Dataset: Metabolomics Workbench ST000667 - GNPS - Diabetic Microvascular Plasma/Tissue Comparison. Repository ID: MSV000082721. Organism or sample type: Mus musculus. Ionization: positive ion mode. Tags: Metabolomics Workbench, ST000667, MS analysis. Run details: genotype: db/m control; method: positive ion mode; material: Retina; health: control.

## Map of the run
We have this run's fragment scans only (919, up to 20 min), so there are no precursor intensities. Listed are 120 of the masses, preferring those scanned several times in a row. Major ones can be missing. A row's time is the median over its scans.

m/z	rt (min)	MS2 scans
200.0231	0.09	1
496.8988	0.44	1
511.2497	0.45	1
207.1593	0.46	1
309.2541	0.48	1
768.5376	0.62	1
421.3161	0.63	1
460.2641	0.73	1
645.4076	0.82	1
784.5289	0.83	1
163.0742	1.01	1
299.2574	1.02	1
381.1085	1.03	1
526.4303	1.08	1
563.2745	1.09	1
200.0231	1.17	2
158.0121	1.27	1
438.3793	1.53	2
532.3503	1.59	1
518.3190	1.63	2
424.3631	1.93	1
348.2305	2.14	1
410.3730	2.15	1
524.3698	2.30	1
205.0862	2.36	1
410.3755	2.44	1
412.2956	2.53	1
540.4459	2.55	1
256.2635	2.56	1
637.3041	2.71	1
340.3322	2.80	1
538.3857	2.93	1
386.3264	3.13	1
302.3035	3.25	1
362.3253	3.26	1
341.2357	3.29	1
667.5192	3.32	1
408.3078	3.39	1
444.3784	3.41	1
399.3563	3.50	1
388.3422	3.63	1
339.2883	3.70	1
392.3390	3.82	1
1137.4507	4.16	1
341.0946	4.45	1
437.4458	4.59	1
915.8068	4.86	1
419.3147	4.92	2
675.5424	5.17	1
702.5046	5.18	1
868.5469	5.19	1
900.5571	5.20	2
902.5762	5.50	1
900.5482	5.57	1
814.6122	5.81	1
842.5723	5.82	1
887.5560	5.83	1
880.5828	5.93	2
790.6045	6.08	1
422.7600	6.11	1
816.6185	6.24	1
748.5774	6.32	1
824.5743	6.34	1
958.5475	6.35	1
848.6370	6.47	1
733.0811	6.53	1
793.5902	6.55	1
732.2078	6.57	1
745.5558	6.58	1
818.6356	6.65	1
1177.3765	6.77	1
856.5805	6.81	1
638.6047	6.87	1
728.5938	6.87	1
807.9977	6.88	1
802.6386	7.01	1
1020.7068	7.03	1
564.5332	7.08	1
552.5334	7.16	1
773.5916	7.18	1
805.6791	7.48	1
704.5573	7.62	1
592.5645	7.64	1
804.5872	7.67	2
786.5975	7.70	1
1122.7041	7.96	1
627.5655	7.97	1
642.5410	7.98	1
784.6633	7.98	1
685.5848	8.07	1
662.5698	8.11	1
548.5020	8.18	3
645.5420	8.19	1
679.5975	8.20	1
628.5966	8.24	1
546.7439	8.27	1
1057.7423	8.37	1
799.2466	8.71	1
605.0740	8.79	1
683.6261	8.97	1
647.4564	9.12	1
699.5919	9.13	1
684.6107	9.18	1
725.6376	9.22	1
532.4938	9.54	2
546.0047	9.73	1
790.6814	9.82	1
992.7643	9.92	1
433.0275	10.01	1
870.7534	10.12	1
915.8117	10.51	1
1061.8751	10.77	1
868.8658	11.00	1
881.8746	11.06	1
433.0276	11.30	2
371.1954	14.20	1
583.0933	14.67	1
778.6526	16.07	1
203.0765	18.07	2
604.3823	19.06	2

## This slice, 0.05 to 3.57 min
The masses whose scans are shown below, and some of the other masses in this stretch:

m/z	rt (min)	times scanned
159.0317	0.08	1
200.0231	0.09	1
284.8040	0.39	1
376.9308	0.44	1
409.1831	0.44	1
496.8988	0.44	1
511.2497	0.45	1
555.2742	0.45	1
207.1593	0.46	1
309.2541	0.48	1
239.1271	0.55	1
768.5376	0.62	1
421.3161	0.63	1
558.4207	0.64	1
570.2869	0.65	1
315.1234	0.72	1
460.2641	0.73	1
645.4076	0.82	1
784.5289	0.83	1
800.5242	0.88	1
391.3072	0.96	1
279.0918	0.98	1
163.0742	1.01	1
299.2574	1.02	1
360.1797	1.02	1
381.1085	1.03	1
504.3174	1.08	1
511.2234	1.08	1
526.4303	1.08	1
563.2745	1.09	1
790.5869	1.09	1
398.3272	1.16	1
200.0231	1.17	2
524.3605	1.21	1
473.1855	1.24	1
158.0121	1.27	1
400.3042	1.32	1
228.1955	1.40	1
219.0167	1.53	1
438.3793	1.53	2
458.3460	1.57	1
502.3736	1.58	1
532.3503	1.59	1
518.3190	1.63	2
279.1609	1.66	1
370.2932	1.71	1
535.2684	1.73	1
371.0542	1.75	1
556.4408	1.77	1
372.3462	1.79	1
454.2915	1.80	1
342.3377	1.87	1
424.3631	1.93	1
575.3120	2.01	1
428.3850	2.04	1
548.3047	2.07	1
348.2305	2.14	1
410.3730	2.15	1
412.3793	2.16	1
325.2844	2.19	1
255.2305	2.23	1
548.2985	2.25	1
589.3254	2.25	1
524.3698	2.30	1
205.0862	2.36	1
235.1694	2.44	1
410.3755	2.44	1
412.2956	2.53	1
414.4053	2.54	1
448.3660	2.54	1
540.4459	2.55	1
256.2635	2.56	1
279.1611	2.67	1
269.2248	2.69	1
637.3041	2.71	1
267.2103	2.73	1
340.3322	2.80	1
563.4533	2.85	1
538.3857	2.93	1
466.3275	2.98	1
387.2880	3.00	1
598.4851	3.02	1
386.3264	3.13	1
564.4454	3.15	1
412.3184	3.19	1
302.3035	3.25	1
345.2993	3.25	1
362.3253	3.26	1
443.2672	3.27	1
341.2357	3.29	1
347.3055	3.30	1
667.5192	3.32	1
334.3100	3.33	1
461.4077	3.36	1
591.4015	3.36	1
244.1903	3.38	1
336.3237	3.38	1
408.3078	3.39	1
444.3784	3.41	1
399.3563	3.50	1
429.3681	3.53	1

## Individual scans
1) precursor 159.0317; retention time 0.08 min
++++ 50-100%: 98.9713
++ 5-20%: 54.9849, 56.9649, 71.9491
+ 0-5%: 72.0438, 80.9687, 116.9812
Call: Likely inorganic or metal-containing ion.

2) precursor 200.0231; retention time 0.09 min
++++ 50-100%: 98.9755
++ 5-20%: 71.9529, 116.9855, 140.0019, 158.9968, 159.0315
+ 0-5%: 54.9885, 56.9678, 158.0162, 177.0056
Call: Probably not a sample metabolite as such: calcium adduct ion, CaC6H10NO4+.

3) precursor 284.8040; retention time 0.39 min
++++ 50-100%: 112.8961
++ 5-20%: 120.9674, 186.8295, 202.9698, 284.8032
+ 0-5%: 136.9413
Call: Likely inorganic or metal-containing ion.

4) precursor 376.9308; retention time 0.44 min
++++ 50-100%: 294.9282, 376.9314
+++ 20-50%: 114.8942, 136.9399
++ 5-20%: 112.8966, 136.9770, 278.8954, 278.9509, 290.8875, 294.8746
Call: Likely inorganic or metal-containing ion.

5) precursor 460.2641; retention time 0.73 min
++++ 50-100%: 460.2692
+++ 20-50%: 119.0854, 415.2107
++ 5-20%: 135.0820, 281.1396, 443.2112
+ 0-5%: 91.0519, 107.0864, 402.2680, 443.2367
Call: Ion formula probably C26H38NO6+.
Annotated peaks:
  460.2692 C26H38NO6+ (precursor)
  415.2107 C24H31O6+ loss of C2H7N
  281.1396 C15H21O5+
  119.0854 C9H11+
  107.0864 C8H11+

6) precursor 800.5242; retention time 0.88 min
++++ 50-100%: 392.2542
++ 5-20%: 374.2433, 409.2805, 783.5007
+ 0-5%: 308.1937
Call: Ion formula probably C42H70N7O8+. This ion alone may not settle the call.
Annotated peaks:
  783.5007 C42H67N6O8+ loss of NH3
  374.2433 C21H32N3O3+

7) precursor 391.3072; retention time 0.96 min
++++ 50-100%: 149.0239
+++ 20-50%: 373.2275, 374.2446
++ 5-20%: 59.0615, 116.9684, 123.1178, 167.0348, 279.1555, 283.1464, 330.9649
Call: Fragments with one fitting formula: 123.1178 C9H15+, 59.0615 C2H7N2+.

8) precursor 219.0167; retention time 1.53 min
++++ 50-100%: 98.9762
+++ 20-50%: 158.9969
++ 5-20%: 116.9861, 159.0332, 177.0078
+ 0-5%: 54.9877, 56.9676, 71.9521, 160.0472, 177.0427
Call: Likely metal adduct ion.

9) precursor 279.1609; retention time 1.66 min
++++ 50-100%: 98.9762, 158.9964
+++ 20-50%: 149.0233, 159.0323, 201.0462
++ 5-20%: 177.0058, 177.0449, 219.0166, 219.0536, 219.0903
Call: Probably not a sample metabolite as such: calcium adduct ion, CaC13H28O2Na+.

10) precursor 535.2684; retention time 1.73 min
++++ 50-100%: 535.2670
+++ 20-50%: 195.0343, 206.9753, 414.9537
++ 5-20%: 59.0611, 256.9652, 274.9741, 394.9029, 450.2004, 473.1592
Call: Fragments with one fitting formula: 59.0611 C2H7N2+.

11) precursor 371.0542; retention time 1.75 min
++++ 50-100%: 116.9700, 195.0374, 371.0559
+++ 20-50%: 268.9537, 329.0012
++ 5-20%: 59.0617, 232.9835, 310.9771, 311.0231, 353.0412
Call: Likely metal adduct ion.

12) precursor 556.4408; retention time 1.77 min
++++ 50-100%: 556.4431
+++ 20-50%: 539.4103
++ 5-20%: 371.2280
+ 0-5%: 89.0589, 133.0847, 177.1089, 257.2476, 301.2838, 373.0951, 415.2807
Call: Composition C28H62NO9+; not identified further. This scan alone may not settle the call.

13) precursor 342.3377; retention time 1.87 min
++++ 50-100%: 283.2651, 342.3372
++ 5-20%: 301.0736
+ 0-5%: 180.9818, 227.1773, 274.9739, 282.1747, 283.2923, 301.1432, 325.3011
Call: Ion formula probably C21H44NO2+. This scan alone may not settle the call.
Annotated peaks:
  342.3372 C21H44NO2+ (precursor)
  283.2651 C18H35O2+ loss of C3H9N

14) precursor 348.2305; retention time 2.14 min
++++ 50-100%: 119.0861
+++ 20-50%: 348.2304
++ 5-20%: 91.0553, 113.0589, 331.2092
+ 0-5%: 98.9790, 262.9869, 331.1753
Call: Candidate ion formulas, none certain: C24H30NO+ 0.77. Under C24H30NO+: peaks explained: 119.0861 C9H11+, 91.0553 C7H7+.

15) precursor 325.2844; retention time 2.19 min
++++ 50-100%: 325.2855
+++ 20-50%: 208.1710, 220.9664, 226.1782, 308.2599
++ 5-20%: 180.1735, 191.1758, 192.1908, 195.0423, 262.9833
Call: Ion C19H37N2O2+, likely [M+H]+ of C19H36N2O2; structure open.

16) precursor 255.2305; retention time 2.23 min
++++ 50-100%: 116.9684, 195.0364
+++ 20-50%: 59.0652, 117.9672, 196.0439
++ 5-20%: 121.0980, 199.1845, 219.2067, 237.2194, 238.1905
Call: Composition C16H31O2+; not identified further. This scan alone may not settle the call. Some main peaks are unassigned, so the spectrum may be mixed.

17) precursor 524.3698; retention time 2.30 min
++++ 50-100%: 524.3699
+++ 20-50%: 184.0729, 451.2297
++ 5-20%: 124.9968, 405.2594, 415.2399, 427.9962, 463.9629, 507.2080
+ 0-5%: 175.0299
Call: Composition C26H55NO7P+; not identified further. This scan alone may not settle the call.

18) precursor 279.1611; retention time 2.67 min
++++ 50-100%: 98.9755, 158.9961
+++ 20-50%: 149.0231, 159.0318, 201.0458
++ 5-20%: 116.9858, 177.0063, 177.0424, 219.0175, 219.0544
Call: Probably not a sample metabolite as such: calcium adduct ion, CaC13H28O2Na+.

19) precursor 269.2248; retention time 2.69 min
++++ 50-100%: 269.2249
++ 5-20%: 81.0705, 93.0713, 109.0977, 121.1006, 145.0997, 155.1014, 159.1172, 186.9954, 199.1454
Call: Ion formula probably C20H29+.

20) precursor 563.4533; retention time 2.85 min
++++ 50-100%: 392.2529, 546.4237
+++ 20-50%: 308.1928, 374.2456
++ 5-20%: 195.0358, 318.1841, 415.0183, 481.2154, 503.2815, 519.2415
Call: Candidate ion formulas, none certain: C32H59N4O4+ 0.22.

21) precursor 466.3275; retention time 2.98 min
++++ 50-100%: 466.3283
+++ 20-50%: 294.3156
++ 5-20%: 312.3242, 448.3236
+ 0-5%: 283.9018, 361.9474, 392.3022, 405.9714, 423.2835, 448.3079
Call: Composition C23H49NO6P+; not identified further. This scan alone may not settle the call.
Annotated peaks:
  466.3283 C23H49NO6P+ (precursor)
  312.3242 C20H42NO+
  294.3156 C20H40N+

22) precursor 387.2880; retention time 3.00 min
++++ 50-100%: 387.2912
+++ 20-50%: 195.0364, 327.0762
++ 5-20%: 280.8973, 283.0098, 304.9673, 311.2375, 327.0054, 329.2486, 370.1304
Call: Ion formula probably C25H39O3+. This scan alone may not settle the call. Some main peaks are unassigned, so the spectrum may be mixed.

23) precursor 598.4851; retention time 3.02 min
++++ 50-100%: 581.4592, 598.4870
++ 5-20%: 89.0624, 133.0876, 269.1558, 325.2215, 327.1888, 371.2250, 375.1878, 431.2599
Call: Ion C31H68NO9+, likely [M+NH4]+ of C31H64O9; structure open. This scan alone may not settle the call.
Possible structures for C31H64O9 [M+NH4]+ (probability):
  CCCCCCCCCCCCCCCOCCOCCOCCOCCOCCOCCOCCOCCO 0.35
  CC(C)CCCC(C)CCCC(C)CCOCCOCCOCCOCCOCCOCCOCCOCCO 0.04
  none of these 0.61
Annotated peaks:
  598.4870 C31H68NO9+ (precursor)
  581.4592 C31H65O9+ loss of NH3
  371.2250 C16H35O9+
  325.2215 C15H33O7+

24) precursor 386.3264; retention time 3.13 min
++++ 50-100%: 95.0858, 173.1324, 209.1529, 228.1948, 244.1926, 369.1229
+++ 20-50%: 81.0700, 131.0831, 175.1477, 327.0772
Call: Fragments with one fitting formula: 173.1324 C13H17+, 95.0858 C7H11+, 81.0700 C6H9+.

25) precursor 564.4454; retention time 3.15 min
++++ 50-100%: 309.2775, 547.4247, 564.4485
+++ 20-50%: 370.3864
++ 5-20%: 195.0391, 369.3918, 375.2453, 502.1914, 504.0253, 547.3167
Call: Tentatively CCCCCCCCC=CCCCCCCCC(=O)OCCOCCOCCOCCOCCOCCO or a related isomer (C30H58O8, [M+NH4]+). This scan alone may not settle the call.
Annotated peaks:
  564.4485 C30H62NO8+ (precursor)
  309.2775 C20H37O2+

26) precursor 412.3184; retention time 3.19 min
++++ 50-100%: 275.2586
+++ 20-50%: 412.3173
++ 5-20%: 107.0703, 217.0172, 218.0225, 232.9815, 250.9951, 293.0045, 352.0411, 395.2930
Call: Mass differences fit NH3 to 395.2930. Fragments with one fitting formula: 107.0703 C4H11O3+. Candidate ion formulas, none certain: C22H42N3O4+ 0.50.

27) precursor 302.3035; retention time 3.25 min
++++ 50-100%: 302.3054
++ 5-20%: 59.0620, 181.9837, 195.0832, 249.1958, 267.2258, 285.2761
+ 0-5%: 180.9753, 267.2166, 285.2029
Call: Ion formula probably C18H40NO2+. This scan alone may not settle the call.

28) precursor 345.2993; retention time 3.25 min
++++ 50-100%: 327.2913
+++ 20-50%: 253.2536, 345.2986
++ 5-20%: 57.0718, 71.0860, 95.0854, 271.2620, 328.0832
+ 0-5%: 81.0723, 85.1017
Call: Tentatively the lipid MG 17:0 (C20H40O4, [M+H]+).
Annotated peaks:
  345.2986 C20H41O4+ (precursor)
  327.2913 C20H39O3+ loss of H2O
  271.2620 C17H35O2+ loss of C3H6O2
  253.2536 C17H33O+ loss of C3H8O3
  95.0854 C7H11+
  85.1017 C6H13+
  71.0860 C5H11+

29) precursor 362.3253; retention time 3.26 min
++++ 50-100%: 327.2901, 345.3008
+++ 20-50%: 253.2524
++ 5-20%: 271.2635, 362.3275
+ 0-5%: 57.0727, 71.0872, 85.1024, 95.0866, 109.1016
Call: Appears at about the same time as scan 28, and the two masses fit one molecule, C20H40O4, as [M+H]+ there and [M+NH4]+ here. Probably MG 17:0, C20H40O4, as [M+NH4]+.
Annotated peaks:
  362.3275 C20H44NO4+ (precursor)
  345.3008 C20H41O4+ loss of NH3
  327.2901 C20H39O3+ loss of H2O + NH3
  271.2635 C17H35O2+ loss of C3H9NO2
  253.2524 C17H33O+

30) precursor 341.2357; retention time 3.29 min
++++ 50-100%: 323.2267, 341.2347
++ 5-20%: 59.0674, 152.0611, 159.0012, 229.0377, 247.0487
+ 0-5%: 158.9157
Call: Probably not a sample metabolite as such: calcium adduct ion, CaC18H37O3+.

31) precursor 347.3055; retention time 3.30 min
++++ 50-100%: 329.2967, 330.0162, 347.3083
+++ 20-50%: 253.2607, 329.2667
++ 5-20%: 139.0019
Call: Ion formula probably C20H41O4+. The selected precursor is its M+2 isotope peak.

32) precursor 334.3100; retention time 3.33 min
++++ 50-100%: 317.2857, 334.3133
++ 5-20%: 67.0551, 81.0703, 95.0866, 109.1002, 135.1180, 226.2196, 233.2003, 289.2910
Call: Mass differences fit NH3 to 317.2857, CH3NO to 289.2910. Candidate ion formulas, none certain: C22H40NO+ 0.90. The first would be C22H39NO as [M+H]+. Under C22H40NO+: fragments: 317.2857 C22H37O+, 109.1002 C8H13+, 95.0866 C7H11+, 81.0703 C6H9+, 67.0551 C5H7+.

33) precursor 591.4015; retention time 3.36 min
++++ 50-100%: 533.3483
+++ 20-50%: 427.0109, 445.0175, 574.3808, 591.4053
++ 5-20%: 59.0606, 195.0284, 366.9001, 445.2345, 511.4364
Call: Mass differences fit HPO3 to 511.4364. Fragments with one fitting formula: 59.0606 C2H7N2+.

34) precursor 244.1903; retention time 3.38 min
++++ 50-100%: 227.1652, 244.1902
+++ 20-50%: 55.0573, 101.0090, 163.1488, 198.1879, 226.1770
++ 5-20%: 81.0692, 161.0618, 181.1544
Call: Composition C13H26NO3+; not identified further.

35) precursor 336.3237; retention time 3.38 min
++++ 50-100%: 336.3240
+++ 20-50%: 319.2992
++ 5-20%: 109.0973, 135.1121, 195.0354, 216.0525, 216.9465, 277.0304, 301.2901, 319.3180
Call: Composition C22H42NO+; not identified further. This scan alone may not settle the call.

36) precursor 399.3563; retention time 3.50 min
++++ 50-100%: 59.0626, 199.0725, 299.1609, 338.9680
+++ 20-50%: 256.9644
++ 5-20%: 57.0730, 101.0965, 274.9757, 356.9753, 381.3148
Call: Fragments with one fitting formula: 101.0965 C6H13O+.

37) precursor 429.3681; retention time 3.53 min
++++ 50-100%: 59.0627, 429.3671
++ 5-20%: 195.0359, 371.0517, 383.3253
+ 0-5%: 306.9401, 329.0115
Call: Ion formula probably C24H49N2O4+. This ion alone may not settle the call. Some main peaks are unassigned, so the spectrum may be mixed.

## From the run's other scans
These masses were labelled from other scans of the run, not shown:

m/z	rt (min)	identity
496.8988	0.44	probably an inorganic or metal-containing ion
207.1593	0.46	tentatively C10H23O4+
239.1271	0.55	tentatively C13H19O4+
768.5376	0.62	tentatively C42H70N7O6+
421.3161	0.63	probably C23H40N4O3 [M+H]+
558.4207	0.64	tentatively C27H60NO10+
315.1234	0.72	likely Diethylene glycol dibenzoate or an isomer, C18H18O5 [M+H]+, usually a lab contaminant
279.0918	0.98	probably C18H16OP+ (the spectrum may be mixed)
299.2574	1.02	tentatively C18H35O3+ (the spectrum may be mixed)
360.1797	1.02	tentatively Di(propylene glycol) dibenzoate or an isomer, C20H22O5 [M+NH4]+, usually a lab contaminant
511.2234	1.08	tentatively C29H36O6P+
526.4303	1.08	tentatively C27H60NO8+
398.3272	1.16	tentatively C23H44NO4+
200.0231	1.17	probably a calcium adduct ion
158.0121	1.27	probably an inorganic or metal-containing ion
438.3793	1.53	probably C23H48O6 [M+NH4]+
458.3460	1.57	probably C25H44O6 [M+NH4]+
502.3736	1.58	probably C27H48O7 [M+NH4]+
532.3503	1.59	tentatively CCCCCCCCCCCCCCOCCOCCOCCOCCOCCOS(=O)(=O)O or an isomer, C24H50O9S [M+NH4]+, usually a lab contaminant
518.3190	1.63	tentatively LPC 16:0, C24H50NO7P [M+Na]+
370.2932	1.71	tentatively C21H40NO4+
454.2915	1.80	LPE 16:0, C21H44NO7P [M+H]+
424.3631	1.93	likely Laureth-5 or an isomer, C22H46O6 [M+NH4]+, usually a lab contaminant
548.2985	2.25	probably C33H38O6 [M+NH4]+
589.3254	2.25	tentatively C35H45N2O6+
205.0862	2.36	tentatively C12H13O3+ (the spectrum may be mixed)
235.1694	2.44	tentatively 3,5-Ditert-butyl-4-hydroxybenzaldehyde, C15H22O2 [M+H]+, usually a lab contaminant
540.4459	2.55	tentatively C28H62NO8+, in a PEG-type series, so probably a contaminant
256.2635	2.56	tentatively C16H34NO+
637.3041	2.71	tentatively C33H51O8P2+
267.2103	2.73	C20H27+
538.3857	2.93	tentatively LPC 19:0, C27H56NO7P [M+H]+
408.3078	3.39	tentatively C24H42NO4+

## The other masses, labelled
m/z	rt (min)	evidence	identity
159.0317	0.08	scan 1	probably an inorganic or metal-containing ion
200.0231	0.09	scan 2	probably a calcium adduct ion
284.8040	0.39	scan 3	probably an inorganic or metal-containing ion
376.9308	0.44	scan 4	probably an inorganic or metal-containing ion
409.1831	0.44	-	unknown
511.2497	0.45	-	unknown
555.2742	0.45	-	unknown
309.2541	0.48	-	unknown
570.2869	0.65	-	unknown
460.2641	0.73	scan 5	tentatively C26H38NO6+
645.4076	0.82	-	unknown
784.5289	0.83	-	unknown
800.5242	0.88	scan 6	tentatively C42H70N7O8+
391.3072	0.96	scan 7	unknown
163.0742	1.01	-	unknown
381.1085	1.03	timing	probably [M+K]+ of the molecule that gives 360.1797 (tentatively Di(propylene glycol) dibenzoate or an isomer), usually a lab contaminant
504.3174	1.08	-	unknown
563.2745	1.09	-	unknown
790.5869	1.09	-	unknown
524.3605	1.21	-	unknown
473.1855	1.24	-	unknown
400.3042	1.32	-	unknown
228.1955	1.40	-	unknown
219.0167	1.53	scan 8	probably a metal adduct ion
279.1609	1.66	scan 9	probably a calcium adduct ion
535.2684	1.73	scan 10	unknown
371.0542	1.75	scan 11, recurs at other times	probably a metal adduct ion (perhaps background, or a peak's tail)
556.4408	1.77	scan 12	probably C28H62NO9+, in a PEG-type series, so probably a contaminant
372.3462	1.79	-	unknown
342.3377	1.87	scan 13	tentatively C21H44NO2+
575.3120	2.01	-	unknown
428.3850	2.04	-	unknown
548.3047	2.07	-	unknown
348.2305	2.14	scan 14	unknown
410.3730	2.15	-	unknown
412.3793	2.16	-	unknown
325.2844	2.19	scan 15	probably C19H36N2O2 [M+H]+
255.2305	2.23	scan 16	probably C16H31O2+ (the spectrum may be mixed)
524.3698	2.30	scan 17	probably C26H55NO7P+
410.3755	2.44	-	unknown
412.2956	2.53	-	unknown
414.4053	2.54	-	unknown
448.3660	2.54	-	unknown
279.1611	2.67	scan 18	probably a calcium adduct ion
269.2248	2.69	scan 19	tentatively C20H29+
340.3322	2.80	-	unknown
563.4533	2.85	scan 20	unknown
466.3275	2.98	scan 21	probably C23H49NO6P+
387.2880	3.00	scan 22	tentatively C25H39O3+ (the spectrum may be mixed)
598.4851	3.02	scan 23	probably C31H64O9 [M+NH4]+
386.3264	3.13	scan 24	unknown
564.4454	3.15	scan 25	tentatively CCCCCCCCC=CCCCCCCCC(=O)OCCOCCOCCOCCOCCOCCO or an isomer, C30H58O8 [M+NH4]+, usually a lab contaminant
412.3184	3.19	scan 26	unknown
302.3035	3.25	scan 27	tentatively C18H40NO2+
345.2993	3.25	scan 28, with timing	probably [M+H]+ of the molecule that gives 362.3253 (likely MG 17:0)
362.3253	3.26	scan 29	likely MG 17:0, C20H40O4 [M+NH4]+
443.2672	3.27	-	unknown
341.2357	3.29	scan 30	probably a calcium adduct ion
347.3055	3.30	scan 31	perhaps an isotope peak of C20H41O4+
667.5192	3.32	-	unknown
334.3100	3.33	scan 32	unknown
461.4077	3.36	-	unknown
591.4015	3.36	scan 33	unknown
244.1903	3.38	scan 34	probably C13H26NO3+
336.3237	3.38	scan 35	probably C22H42NO+
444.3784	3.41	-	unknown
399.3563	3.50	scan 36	unknown
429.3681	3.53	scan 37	tentatively C24H49N2O4+ (the spectrum may be mixed)

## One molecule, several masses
- At 1.02 min, 2 masses probably come from one molecule, tentatively Di(propylene glycol) dibenzoate or an isomer (C20H22O5), usually a lab contaminant: 360.1797 [M+NH4]+ and 381.1085 [M+K]+.
- At 3.26 min, 2 masses probably come from one molecule, likely MG 17:0 (C20H40O4): 362.3253 [M+NH4]+ and 345.2993 [M+H]+.